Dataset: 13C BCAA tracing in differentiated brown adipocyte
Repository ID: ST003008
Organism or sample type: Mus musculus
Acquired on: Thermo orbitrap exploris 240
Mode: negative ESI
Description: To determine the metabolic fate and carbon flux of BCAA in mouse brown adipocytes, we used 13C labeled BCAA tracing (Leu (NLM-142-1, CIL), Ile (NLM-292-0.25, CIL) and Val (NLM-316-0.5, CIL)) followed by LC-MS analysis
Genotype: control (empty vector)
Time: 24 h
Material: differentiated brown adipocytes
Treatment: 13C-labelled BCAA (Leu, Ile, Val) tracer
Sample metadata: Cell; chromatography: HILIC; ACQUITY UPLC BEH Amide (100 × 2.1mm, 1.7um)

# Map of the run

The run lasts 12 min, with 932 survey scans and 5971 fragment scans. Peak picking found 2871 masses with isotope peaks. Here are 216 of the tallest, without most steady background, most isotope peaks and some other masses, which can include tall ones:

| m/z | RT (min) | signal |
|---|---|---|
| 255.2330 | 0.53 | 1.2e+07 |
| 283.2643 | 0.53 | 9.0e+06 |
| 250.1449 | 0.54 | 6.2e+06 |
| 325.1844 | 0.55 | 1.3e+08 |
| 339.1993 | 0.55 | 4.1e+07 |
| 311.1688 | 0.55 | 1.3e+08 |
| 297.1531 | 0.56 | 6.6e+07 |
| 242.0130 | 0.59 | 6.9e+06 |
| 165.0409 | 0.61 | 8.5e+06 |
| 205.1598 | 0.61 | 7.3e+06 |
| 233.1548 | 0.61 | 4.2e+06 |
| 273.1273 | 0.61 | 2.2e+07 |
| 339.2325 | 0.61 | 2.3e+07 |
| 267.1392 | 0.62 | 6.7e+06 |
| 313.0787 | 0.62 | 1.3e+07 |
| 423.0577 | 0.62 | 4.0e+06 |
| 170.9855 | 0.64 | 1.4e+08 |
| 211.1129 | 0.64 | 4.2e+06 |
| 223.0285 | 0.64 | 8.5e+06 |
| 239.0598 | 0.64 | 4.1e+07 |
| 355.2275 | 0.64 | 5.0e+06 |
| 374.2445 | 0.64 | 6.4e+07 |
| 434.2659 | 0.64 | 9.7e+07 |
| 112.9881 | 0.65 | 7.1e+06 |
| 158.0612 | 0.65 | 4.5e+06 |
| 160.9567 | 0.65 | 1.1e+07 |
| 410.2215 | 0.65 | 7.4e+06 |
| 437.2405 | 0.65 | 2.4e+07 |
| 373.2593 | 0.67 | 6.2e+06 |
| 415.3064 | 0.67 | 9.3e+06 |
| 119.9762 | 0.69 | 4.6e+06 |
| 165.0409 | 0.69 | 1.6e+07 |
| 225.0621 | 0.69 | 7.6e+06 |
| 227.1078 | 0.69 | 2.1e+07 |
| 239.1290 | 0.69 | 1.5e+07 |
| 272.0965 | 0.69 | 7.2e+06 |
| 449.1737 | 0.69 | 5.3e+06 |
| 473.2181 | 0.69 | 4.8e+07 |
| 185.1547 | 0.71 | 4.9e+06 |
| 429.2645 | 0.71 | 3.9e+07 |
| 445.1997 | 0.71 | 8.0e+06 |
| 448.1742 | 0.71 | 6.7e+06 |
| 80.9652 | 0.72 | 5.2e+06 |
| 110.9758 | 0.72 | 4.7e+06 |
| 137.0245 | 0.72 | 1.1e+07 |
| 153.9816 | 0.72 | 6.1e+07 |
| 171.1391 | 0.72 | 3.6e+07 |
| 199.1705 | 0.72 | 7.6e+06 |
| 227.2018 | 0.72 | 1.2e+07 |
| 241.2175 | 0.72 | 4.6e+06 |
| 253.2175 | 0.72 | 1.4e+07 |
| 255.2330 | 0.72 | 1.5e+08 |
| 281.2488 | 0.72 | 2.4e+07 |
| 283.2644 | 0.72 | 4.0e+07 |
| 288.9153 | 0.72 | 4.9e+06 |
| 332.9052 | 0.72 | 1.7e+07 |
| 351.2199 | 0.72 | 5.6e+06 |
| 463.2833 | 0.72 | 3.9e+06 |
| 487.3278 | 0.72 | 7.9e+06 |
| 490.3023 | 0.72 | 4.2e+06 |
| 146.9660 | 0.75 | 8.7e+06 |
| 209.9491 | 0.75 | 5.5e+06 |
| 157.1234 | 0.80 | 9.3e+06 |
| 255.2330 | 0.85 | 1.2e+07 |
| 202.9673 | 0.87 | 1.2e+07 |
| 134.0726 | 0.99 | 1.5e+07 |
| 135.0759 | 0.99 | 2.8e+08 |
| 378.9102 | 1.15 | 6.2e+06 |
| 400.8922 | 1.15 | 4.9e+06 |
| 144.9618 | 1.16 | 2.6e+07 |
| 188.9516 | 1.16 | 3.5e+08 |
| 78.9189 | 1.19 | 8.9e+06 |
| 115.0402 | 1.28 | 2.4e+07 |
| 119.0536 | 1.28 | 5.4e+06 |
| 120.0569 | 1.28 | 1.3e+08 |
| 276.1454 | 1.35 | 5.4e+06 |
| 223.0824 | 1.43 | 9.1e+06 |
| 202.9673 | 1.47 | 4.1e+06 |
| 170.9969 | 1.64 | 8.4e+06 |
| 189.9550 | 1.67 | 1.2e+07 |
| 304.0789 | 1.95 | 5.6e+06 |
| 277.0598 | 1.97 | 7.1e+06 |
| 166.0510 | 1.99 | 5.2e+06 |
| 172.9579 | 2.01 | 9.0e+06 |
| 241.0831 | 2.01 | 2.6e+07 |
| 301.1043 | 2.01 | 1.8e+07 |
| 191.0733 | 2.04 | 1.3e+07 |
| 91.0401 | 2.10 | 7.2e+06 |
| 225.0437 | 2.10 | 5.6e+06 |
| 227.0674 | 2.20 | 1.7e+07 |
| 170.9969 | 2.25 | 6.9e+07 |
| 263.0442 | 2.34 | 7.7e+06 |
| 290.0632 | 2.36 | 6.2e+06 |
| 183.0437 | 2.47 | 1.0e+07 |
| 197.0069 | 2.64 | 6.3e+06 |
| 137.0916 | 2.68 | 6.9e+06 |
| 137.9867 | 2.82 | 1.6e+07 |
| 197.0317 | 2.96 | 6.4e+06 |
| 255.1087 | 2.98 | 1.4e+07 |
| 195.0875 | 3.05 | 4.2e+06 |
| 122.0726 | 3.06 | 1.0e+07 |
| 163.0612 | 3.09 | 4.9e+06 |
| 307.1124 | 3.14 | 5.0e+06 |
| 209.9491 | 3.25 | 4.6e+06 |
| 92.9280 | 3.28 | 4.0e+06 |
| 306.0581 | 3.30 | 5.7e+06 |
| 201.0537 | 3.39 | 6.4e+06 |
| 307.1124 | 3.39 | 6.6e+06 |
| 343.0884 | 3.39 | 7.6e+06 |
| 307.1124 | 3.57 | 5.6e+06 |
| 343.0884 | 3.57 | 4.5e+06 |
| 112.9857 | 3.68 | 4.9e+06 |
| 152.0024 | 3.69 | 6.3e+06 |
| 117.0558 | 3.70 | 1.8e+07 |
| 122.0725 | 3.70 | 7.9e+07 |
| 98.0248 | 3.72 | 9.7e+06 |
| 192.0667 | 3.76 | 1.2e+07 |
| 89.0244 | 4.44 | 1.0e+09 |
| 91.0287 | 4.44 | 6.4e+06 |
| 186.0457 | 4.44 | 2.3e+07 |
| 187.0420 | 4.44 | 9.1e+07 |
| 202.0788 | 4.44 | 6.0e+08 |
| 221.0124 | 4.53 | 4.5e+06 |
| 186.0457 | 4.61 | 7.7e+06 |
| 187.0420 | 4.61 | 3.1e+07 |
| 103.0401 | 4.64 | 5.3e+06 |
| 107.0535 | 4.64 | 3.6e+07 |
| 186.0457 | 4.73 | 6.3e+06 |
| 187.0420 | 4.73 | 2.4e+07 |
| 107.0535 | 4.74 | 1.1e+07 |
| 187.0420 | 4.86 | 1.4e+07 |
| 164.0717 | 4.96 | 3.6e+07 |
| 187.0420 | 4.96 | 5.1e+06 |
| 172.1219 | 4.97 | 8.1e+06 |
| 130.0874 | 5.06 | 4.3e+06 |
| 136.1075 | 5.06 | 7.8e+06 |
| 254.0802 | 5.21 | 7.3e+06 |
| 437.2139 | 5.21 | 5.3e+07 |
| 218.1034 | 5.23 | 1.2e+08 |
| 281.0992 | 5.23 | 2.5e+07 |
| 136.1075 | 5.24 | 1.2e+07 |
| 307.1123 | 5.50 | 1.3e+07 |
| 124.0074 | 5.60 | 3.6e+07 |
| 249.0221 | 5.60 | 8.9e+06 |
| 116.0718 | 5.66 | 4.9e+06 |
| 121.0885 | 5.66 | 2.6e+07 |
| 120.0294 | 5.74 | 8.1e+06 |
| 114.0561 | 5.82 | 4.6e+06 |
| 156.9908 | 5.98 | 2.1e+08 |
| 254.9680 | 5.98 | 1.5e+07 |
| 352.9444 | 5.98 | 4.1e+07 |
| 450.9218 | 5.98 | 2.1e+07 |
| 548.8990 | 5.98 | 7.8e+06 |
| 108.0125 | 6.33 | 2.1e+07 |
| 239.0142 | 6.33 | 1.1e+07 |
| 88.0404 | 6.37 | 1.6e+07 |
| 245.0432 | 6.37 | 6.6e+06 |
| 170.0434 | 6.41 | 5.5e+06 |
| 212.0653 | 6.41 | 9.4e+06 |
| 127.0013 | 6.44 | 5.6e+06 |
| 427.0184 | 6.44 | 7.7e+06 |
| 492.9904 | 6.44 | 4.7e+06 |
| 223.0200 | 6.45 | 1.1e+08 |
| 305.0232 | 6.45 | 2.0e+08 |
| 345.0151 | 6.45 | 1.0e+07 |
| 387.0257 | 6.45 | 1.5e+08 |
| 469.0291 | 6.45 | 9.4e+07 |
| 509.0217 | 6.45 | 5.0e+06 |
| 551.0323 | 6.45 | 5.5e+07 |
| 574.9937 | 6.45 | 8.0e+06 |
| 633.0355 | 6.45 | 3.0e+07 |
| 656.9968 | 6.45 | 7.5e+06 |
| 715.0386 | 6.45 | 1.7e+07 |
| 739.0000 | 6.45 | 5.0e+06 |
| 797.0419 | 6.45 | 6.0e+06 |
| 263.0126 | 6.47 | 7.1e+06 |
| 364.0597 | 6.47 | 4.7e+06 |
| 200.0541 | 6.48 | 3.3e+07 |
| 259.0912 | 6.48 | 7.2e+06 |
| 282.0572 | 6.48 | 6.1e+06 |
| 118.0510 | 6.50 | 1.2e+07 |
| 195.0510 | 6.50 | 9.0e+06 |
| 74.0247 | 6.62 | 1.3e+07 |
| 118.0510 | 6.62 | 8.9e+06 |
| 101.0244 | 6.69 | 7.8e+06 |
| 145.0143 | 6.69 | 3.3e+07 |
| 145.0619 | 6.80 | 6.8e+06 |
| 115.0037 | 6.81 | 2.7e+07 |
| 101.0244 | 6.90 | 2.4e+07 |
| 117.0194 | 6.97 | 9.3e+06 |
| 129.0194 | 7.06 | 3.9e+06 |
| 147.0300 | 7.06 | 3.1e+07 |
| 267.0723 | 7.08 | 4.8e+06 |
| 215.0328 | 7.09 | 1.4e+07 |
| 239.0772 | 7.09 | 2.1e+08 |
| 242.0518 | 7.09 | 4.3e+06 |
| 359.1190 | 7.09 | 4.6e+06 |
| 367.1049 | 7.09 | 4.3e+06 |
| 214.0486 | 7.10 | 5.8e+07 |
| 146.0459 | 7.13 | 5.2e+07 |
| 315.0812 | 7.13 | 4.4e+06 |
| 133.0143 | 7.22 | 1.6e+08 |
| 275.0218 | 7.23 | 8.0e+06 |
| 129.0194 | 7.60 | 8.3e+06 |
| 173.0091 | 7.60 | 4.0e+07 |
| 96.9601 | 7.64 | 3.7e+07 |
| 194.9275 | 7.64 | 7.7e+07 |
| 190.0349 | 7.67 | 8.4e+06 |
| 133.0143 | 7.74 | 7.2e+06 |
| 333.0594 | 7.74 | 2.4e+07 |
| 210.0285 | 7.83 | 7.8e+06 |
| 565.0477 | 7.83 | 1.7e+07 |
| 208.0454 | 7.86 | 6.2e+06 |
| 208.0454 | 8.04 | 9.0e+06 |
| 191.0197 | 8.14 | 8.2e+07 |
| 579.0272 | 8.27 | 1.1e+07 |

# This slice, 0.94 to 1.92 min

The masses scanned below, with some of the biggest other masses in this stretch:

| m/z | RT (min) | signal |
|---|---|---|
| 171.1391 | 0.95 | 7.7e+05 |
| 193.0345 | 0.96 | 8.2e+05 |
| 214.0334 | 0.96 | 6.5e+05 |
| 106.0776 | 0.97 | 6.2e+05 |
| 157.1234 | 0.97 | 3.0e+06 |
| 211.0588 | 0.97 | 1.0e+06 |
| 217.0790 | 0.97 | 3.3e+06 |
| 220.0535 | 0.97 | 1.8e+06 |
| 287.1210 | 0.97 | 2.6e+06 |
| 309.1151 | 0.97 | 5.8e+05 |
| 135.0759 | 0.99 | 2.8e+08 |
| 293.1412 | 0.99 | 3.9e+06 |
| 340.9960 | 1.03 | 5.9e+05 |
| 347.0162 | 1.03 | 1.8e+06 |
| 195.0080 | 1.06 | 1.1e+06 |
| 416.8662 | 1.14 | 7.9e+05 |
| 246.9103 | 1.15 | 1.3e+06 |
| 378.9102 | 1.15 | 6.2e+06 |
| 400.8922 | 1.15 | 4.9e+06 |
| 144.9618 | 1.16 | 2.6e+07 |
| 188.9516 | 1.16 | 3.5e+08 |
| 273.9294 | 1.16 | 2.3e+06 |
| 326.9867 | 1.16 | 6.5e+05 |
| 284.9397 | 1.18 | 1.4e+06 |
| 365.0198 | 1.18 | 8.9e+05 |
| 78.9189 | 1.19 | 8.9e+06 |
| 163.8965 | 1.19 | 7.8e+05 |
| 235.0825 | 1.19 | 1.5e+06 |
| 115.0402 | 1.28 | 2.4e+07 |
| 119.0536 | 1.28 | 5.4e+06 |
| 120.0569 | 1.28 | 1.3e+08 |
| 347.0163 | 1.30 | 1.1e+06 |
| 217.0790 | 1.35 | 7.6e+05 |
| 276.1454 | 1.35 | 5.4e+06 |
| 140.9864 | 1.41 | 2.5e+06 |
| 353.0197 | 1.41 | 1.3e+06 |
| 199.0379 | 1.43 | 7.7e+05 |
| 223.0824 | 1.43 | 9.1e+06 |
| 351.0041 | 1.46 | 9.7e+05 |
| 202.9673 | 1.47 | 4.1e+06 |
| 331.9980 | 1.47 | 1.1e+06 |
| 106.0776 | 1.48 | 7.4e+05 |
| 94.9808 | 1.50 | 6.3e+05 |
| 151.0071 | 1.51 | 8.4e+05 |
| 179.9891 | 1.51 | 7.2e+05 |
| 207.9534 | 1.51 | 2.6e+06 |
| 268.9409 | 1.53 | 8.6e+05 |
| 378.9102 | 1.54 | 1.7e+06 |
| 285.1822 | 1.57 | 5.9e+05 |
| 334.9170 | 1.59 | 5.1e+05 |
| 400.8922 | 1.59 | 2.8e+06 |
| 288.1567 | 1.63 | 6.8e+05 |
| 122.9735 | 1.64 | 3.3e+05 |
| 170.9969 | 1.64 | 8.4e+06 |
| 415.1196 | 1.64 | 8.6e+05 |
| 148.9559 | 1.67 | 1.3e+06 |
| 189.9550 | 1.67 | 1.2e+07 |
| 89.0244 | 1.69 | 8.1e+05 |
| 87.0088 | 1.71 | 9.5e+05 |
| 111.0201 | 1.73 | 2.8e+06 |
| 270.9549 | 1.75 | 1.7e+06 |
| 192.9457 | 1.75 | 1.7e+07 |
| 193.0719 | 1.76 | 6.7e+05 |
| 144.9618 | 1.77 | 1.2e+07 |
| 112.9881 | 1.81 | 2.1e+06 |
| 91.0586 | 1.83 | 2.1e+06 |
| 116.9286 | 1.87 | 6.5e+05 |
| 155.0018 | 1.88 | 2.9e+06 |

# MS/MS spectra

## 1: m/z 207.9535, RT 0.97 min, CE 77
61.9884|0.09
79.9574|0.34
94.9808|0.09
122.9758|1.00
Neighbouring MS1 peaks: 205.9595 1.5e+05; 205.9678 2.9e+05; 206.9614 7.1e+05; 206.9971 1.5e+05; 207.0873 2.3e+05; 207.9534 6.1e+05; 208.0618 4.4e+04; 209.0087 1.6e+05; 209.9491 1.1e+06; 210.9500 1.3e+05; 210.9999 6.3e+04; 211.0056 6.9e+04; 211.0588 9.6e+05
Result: Likely inorganic or metal-containing ion.

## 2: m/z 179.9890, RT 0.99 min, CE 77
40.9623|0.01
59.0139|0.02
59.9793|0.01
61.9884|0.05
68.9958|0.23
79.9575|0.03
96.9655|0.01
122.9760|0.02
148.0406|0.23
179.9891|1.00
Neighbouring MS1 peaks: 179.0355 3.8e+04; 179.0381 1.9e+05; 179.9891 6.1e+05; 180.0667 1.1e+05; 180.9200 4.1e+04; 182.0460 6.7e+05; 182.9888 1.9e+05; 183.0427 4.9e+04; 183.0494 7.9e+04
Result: Tentative composition C3F6NO-. A better scan would help confirm this.

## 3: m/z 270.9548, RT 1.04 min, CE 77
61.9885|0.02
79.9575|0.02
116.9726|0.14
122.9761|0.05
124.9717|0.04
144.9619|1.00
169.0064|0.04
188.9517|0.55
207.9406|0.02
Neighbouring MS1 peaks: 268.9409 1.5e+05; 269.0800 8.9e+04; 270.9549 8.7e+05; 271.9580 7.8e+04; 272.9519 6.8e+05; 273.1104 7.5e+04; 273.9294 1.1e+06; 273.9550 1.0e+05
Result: Ion C9H6Cl2NaO4-, likely [M-H+HCOONa]- of C8H6Cl2O2; structure open. This ion alone may not settle the call.
Peak formulas, by exact mass: 188.9517 C7H3Cl2O2- (loss of C2H3NaO2) | 144.9619 C6H3Cl2- (loss of C3H3NaO4) | 116.9726 C2H3ClNaO2- (loss of C7H3ClO2)

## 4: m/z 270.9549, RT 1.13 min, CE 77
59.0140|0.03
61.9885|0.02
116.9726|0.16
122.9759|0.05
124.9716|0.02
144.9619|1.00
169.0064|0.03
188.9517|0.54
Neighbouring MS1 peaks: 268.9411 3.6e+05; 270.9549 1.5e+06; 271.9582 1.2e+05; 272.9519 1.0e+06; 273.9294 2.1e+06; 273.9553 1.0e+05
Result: Tentative composition C9H6Cl2NaO4-. This ion alone may not settle the call.
Peak formulas, by exact mass: 188.9517 C7H3Cl2O2- (loss of C2H3NaO2) | 144.9619 C6H3Cl2- (loss of C3H3NaO4) | 116.9726 C2H3ClNaO2- (loss of C7H3ClO2)

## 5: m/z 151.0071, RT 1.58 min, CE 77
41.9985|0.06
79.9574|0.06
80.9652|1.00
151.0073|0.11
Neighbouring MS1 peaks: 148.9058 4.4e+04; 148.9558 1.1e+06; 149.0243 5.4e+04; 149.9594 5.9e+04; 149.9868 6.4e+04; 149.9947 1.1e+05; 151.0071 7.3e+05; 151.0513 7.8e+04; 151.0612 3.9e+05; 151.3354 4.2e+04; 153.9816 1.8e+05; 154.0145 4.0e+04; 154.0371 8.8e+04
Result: [M-H]- of C4H8O4S, probably 3-oxobutane-1-sulfonic acid, CC(=O)CCS(=O)(=O)O.
Ranked candidates for C4H8O4S [M-H]-: 3-oxobutane-1-sulfonic acid, CC(=O)CCS(=O)(=O)O (76%) | other (24%)
Peak formulas, by exact mass: 151.0073 precursor | 80.9652 HO3S- (loss of C4H6O)

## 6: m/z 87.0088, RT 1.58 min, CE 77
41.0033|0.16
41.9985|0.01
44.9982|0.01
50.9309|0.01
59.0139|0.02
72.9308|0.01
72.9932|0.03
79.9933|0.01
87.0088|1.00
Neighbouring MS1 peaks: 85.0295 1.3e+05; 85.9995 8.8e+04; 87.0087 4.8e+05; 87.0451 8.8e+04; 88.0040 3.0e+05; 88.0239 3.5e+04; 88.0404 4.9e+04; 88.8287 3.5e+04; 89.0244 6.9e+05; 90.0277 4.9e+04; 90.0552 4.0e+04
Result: Composition C3H3O3-; not identified further.
Peak formulas, by exact mass: 87.0088 precursor | 72.9932 C2HO3- (loss of CH2) | 59.0139 C2H3O2- (loss of CO) | 44.9982 CHO2- (loss of C2H2O) | 41.0033 C2HO- (loss of CH2O2)

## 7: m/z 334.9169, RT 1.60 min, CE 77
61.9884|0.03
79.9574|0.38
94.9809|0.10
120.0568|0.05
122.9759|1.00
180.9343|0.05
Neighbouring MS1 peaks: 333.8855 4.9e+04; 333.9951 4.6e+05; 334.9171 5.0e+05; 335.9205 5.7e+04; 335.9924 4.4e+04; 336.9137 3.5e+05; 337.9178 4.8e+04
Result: Likely inorganic or metal-containing ion.

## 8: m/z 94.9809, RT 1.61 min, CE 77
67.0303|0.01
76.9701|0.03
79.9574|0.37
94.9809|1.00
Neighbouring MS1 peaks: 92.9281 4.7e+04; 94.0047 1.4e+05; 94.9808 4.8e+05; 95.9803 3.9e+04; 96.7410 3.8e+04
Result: Ion CH3O3S-, likely [M-H]- of CH4O3S; structure open.
Ranked candidates for CH4O3S [M-H]-: Methanesulfonic acid, CS(=O)(=O)O (23%) | O=[SH](O)=CO (3%) | other (74%)
Peak formulas, by exact mass: 94.9809 precursor | 76.9701 CHO2S- (loss of H2O)

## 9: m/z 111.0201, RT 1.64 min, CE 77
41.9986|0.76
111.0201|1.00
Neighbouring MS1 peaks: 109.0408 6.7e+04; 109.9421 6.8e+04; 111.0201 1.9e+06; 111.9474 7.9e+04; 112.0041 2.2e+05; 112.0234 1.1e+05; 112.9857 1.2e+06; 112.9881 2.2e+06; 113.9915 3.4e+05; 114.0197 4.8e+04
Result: Ion C4H3N2O2-, likely [M-H]- of C4H4N2O2; structure open.
Ranked candidates for C4H4N2O2 [M-H]-: Uracil, O=c1cc[nH]c(=O)[nH]1 (11%) | 4-hydroxy-1H-pyrimidin-6-one, O=c1cc(O)nc[nH]1 (3%) | Cellocidin, NC(=O)C#CC(N)=O (3%) | other (83%)
Peak formulas, by exact mass: 111.0201 precursor | 41.9986 CNO- (loss of C3H3NO)

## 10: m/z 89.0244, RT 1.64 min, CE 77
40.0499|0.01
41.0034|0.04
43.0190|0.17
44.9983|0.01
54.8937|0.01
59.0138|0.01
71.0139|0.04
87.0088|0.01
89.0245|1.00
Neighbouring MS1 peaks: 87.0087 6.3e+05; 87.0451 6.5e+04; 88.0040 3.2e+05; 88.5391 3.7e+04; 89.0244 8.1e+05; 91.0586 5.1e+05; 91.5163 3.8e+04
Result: Composition C3H5O3-; not identified further.
Peak formulas, by exact mass: 89.0245 precursor | 71.0139 C3H3O2- (loss of H2O) | 59.0138 C2H3O2- (loss of CH2O) | 44.9983 CHO2- (loss of C2H4O) | 43.0190 C2H3O- (loss of CH2O2) | 41.0034 C2HO- (loss of CH4O2)

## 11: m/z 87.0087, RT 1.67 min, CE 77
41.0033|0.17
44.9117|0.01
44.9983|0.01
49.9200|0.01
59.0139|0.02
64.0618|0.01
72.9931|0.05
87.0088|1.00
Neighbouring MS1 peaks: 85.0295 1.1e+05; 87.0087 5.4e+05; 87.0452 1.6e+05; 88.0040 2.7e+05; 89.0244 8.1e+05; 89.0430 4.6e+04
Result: Composition C3H3O3-; not identified further.
Peak formulas, by exact mass: 87.0088 precursor | 72.9931 C2HO3- (loss of CH2) | 59.0139 C2H3O2- (loss of CO) | 44.9983 CHO2- (loss of C2H2O) | 41.0033 C2HO- (loss of CH2O2)

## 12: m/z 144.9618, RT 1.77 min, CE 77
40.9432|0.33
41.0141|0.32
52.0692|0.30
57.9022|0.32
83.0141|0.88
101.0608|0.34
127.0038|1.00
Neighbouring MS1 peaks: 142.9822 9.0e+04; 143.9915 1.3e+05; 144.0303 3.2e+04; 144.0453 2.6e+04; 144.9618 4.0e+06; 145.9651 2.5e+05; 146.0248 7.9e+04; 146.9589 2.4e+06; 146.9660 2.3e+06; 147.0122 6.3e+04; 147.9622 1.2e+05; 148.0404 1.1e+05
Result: Composition C6H3Cl2-; not identified further. Possibly formed in the source. Much of the strong signal is not assigned to this ion.

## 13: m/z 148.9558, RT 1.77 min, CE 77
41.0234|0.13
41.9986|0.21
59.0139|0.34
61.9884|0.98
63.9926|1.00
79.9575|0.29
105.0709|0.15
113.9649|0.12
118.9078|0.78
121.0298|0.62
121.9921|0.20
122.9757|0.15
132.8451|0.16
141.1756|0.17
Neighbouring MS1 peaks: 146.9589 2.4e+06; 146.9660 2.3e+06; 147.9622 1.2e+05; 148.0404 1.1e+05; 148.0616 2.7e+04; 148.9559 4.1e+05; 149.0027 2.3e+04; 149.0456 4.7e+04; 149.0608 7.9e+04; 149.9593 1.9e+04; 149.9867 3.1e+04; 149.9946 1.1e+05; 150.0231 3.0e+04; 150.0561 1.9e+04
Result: No confident match or formula.

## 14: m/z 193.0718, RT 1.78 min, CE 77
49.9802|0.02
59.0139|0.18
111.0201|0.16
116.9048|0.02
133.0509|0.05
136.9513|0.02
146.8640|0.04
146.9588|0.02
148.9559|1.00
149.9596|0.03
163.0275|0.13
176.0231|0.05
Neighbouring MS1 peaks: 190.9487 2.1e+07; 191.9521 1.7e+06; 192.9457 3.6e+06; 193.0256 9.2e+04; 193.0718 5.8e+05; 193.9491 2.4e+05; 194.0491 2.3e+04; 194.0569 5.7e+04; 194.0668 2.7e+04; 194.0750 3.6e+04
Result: Composition C7H13O6-; not identified further. A better scan would help confirm this. Much of the strong signal is not assigned to this ion. The spectrum may be mixed.

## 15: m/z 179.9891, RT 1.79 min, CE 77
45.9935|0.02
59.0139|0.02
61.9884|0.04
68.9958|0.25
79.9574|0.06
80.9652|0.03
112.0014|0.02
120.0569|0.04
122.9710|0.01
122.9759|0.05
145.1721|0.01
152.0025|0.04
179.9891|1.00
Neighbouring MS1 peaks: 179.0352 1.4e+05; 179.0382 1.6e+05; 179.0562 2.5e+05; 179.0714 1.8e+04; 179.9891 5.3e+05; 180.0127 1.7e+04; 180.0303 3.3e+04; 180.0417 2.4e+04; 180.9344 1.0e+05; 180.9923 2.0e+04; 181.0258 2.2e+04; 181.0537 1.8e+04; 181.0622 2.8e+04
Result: Tentative composition C3F6NO-. A better scan would help confirm this.

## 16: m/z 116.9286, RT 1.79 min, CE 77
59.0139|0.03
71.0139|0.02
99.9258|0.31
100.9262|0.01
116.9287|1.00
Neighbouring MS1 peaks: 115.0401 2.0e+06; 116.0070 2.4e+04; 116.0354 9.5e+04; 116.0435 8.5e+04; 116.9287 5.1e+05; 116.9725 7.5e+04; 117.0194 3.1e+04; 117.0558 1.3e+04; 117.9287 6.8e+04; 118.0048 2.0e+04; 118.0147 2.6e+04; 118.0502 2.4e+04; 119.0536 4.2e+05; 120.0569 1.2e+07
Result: Not annotated.

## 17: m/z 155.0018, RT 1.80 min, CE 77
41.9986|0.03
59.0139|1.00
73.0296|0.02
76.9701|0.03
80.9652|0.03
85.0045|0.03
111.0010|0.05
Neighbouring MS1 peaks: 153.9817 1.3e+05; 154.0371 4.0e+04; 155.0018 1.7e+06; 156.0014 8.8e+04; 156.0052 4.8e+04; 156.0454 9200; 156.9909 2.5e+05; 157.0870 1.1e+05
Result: Tentative composition C3H7O5S-. A better scan would help confirm this.
Peak formulas, by exact mass: 59.0139 C2H3O2- (loss of CH4O3S)

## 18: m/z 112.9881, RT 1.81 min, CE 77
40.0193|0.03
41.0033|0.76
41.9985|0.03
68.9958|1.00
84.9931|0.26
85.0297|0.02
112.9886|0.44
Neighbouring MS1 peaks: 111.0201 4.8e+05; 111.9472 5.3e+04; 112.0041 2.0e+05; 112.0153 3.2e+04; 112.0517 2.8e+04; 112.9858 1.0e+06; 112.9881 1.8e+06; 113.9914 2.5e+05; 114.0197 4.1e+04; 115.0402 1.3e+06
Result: Ion C4HO4-, likely [M-H]- of C4H2O4; structure open.
Ranked candidates for C4H2O4 [M-H]-: 1,4-dioxine-2,3-dione, O=c1occoc1=O (12%) | O=C1C=C(O)OC1=O (in silico) (9%) | 4-hydroxyfuran-2,3-dione, O=C1OC=C(O)C1=O (9%) | other (70%)
Peak formulas, by exact mass: 112.9886 precursor | 84.9931 C3HO3- (loss of CO) | 41.0033 C2HO- (loss of C2O3)

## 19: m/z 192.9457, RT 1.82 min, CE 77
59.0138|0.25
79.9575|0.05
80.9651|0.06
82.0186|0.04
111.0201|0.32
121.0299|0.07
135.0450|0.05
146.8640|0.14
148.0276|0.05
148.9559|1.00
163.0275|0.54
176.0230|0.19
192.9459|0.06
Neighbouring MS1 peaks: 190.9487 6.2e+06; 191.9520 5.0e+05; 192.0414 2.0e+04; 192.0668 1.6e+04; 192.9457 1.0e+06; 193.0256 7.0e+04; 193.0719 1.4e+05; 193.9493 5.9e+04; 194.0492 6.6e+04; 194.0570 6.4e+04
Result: Mass differences fit CO2 to 148.9559.

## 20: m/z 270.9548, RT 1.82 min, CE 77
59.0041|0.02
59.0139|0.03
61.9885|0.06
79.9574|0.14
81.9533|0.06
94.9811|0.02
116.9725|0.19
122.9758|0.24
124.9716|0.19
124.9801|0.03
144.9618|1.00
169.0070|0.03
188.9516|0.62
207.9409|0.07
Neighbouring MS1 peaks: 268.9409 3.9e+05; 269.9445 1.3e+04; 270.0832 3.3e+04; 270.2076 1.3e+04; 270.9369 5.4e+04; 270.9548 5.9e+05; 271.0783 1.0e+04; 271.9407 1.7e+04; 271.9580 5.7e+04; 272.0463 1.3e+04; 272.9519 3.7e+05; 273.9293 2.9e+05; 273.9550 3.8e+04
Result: Likely inorganic or metal-containing ion.

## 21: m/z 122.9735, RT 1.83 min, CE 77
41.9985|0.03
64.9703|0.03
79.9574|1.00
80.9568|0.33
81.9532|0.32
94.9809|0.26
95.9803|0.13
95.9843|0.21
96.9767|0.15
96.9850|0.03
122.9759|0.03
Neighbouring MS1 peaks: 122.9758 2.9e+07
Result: Likely inorganic or metal-containing ion.

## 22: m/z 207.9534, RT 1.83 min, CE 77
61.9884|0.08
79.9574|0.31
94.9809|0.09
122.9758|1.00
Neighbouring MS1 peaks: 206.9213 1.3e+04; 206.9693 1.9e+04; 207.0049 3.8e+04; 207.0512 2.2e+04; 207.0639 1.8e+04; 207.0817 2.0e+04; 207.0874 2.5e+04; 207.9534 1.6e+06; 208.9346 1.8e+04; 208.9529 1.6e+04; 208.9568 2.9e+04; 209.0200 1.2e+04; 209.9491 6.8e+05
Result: Likely inorganic or metal-containing ion.

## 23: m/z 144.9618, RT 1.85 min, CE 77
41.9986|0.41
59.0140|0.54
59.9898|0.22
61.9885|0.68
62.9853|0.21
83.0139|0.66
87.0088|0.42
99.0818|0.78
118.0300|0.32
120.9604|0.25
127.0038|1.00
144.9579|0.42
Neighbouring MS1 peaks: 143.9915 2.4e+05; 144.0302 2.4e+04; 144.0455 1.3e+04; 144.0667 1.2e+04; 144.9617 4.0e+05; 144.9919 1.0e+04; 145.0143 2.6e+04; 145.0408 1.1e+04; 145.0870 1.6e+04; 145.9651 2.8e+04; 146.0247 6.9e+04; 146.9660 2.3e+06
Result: Composition C6H3Cl2-; not identified further. Possibly formed in the source. Much of the strong signal is not assigned to this ion.

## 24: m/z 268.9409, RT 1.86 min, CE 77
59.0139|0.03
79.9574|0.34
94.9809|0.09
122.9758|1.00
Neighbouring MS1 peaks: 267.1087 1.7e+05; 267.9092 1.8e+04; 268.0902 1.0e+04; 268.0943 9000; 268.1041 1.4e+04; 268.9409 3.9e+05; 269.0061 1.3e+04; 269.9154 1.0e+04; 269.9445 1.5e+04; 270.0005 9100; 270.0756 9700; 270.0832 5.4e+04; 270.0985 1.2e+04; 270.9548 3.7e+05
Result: Likely inorganic or metal-containing ion.

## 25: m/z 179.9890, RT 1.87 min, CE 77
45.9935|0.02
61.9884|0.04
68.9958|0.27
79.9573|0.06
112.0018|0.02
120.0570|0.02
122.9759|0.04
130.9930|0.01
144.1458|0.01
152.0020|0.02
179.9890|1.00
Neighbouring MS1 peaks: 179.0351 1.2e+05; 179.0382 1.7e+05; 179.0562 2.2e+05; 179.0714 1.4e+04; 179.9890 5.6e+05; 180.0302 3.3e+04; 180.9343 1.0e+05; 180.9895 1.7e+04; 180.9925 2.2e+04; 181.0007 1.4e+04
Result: Tentative composition C3F6NO-. A better scan would help confirm this.
Peak formulas, by exact mass: 179.9890 precursor | 130.9930 C3F5- (loss of FNO) | 68.9958 CF3- (loss of C2F3NO)

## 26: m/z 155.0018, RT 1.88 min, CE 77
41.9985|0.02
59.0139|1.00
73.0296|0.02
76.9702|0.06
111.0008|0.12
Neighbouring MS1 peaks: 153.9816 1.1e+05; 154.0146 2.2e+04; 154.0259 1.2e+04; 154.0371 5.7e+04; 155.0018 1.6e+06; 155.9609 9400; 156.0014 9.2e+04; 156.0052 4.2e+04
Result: Tentative composition C3H7O5S-. A better scan would help confirm this.
Peak formulas, by exact mass: 76.9702 CHO2S- (loss of C2H6O3) | 59.0139 C2H3O2- (loss of CH4O3S)

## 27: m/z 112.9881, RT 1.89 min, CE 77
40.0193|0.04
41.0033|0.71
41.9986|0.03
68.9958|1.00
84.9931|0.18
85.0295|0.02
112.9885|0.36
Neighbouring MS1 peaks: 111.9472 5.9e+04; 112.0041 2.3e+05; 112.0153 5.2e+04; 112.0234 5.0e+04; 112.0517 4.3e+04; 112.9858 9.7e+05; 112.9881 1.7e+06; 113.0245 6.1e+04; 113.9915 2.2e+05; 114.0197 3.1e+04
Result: Ion C4HO4-, likely [M-H]- of C4H2O4; structure open.

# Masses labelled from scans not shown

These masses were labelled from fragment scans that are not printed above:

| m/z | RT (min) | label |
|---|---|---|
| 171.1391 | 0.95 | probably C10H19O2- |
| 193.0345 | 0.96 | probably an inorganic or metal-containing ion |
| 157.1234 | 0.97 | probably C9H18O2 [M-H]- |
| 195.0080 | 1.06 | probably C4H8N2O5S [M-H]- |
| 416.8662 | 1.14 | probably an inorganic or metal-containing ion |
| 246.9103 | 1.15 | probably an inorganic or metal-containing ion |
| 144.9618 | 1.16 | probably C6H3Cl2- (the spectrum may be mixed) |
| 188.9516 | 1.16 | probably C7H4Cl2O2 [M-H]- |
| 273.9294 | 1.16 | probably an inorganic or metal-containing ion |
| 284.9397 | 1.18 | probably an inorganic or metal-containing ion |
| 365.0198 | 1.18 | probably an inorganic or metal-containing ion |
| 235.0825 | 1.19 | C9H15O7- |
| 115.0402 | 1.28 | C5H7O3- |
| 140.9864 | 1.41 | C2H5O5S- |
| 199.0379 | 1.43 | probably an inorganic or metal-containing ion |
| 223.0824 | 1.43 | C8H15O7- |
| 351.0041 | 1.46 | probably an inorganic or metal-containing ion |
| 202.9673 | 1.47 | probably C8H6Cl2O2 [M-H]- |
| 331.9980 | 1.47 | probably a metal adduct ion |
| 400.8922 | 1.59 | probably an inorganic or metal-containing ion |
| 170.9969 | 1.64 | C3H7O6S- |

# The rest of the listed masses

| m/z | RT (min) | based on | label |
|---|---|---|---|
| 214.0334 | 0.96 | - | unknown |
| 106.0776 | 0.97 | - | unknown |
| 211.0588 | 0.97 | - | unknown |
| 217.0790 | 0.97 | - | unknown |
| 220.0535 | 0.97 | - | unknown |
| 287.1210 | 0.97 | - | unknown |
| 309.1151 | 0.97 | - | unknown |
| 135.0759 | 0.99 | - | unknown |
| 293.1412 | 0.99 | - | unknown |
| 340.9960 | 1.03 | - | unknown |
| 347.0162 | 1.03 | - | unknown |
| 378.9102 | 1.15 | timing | probably [2M-H]- of the molecule that gives 188.9516 (C7H4Cl2O2) |
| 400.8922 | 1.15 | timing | probably [2M+Na-2H]- of the molecule that gives 188.9516 (C7H4Cl2O2) |
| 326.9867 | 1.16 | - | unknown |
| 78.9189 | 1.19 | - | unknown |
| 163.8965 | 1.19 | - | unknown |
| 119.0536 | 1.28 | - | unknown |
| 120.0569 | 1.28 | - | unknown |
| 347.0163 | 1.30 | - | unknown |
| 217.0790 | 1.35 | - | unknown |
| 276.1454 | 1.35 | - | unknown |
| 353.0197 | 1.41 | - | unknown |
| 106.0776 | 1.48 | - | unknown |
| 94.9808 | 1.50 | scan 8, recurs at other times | probably CH4O3S [M-H]- (perhaps background, or a peak's tail) |
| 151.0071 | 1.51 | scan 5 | likely 3-oxobutane-1-sulfonic acid, C4H8O4S [M-H]- |
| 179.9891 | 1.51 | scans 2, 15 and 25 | tentatively C3F6NO- |
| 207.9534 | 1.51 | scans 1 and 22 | probably an inorganic or metal-containing ion |
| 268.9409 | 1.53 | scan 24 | probably an inorganic or metal-containing ion |
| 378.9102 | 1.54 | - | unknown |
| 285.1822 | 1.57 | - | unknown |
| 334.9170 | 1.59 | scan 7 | probably an inorganic or metal-containing ion |
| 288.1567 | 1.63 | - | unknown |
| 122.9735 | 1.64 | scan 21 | probably an inorganic or metal-containing ion |
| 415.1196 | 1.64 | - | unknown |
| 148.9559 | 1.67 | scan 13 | unknown |
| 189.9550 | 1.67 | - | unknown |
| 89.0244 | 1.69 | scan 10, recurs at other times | C3H5O3- (perhaps background, or a peak's tail) |
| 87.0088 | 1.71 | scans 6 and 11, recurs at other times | C3H3O3- (perhaps background, or a peak's tail) |
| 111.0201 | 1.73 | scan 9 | probably C4H4N2O2 [M-H]- |
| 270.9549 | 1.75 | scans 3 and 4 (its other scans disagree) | probably C8H6Cl2O2 [M-H+HCOONa]- |
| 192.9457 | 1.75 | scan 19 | unknown |
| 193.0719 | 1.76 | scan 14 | probably C7H13O6- (the spectrum may be mixed) |
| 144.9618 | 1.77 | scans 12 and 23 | probably C6H3Cl2- (the spectrum may be mixed) |
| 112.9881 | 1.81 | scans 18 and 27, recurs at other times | probably C4H2O4 [M-H]- (perhaps background, or a peak's tail) |
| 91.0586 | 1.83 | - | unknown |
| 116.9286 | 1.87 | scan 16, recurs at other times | unknown (perhaps background, or a peak's tail) |
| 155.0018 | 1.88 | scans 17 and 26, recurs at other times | tentatively C3H7O5S- (perhaps background, or a peak's tail) |

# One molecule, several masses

- At 1.16 min, 3 masses probably come from one molecule, C7H4Cl2O2: 188.9516 [M-H]-, 378.9102 [2M-H]- and 400.8922 [2M+Na-2H]-.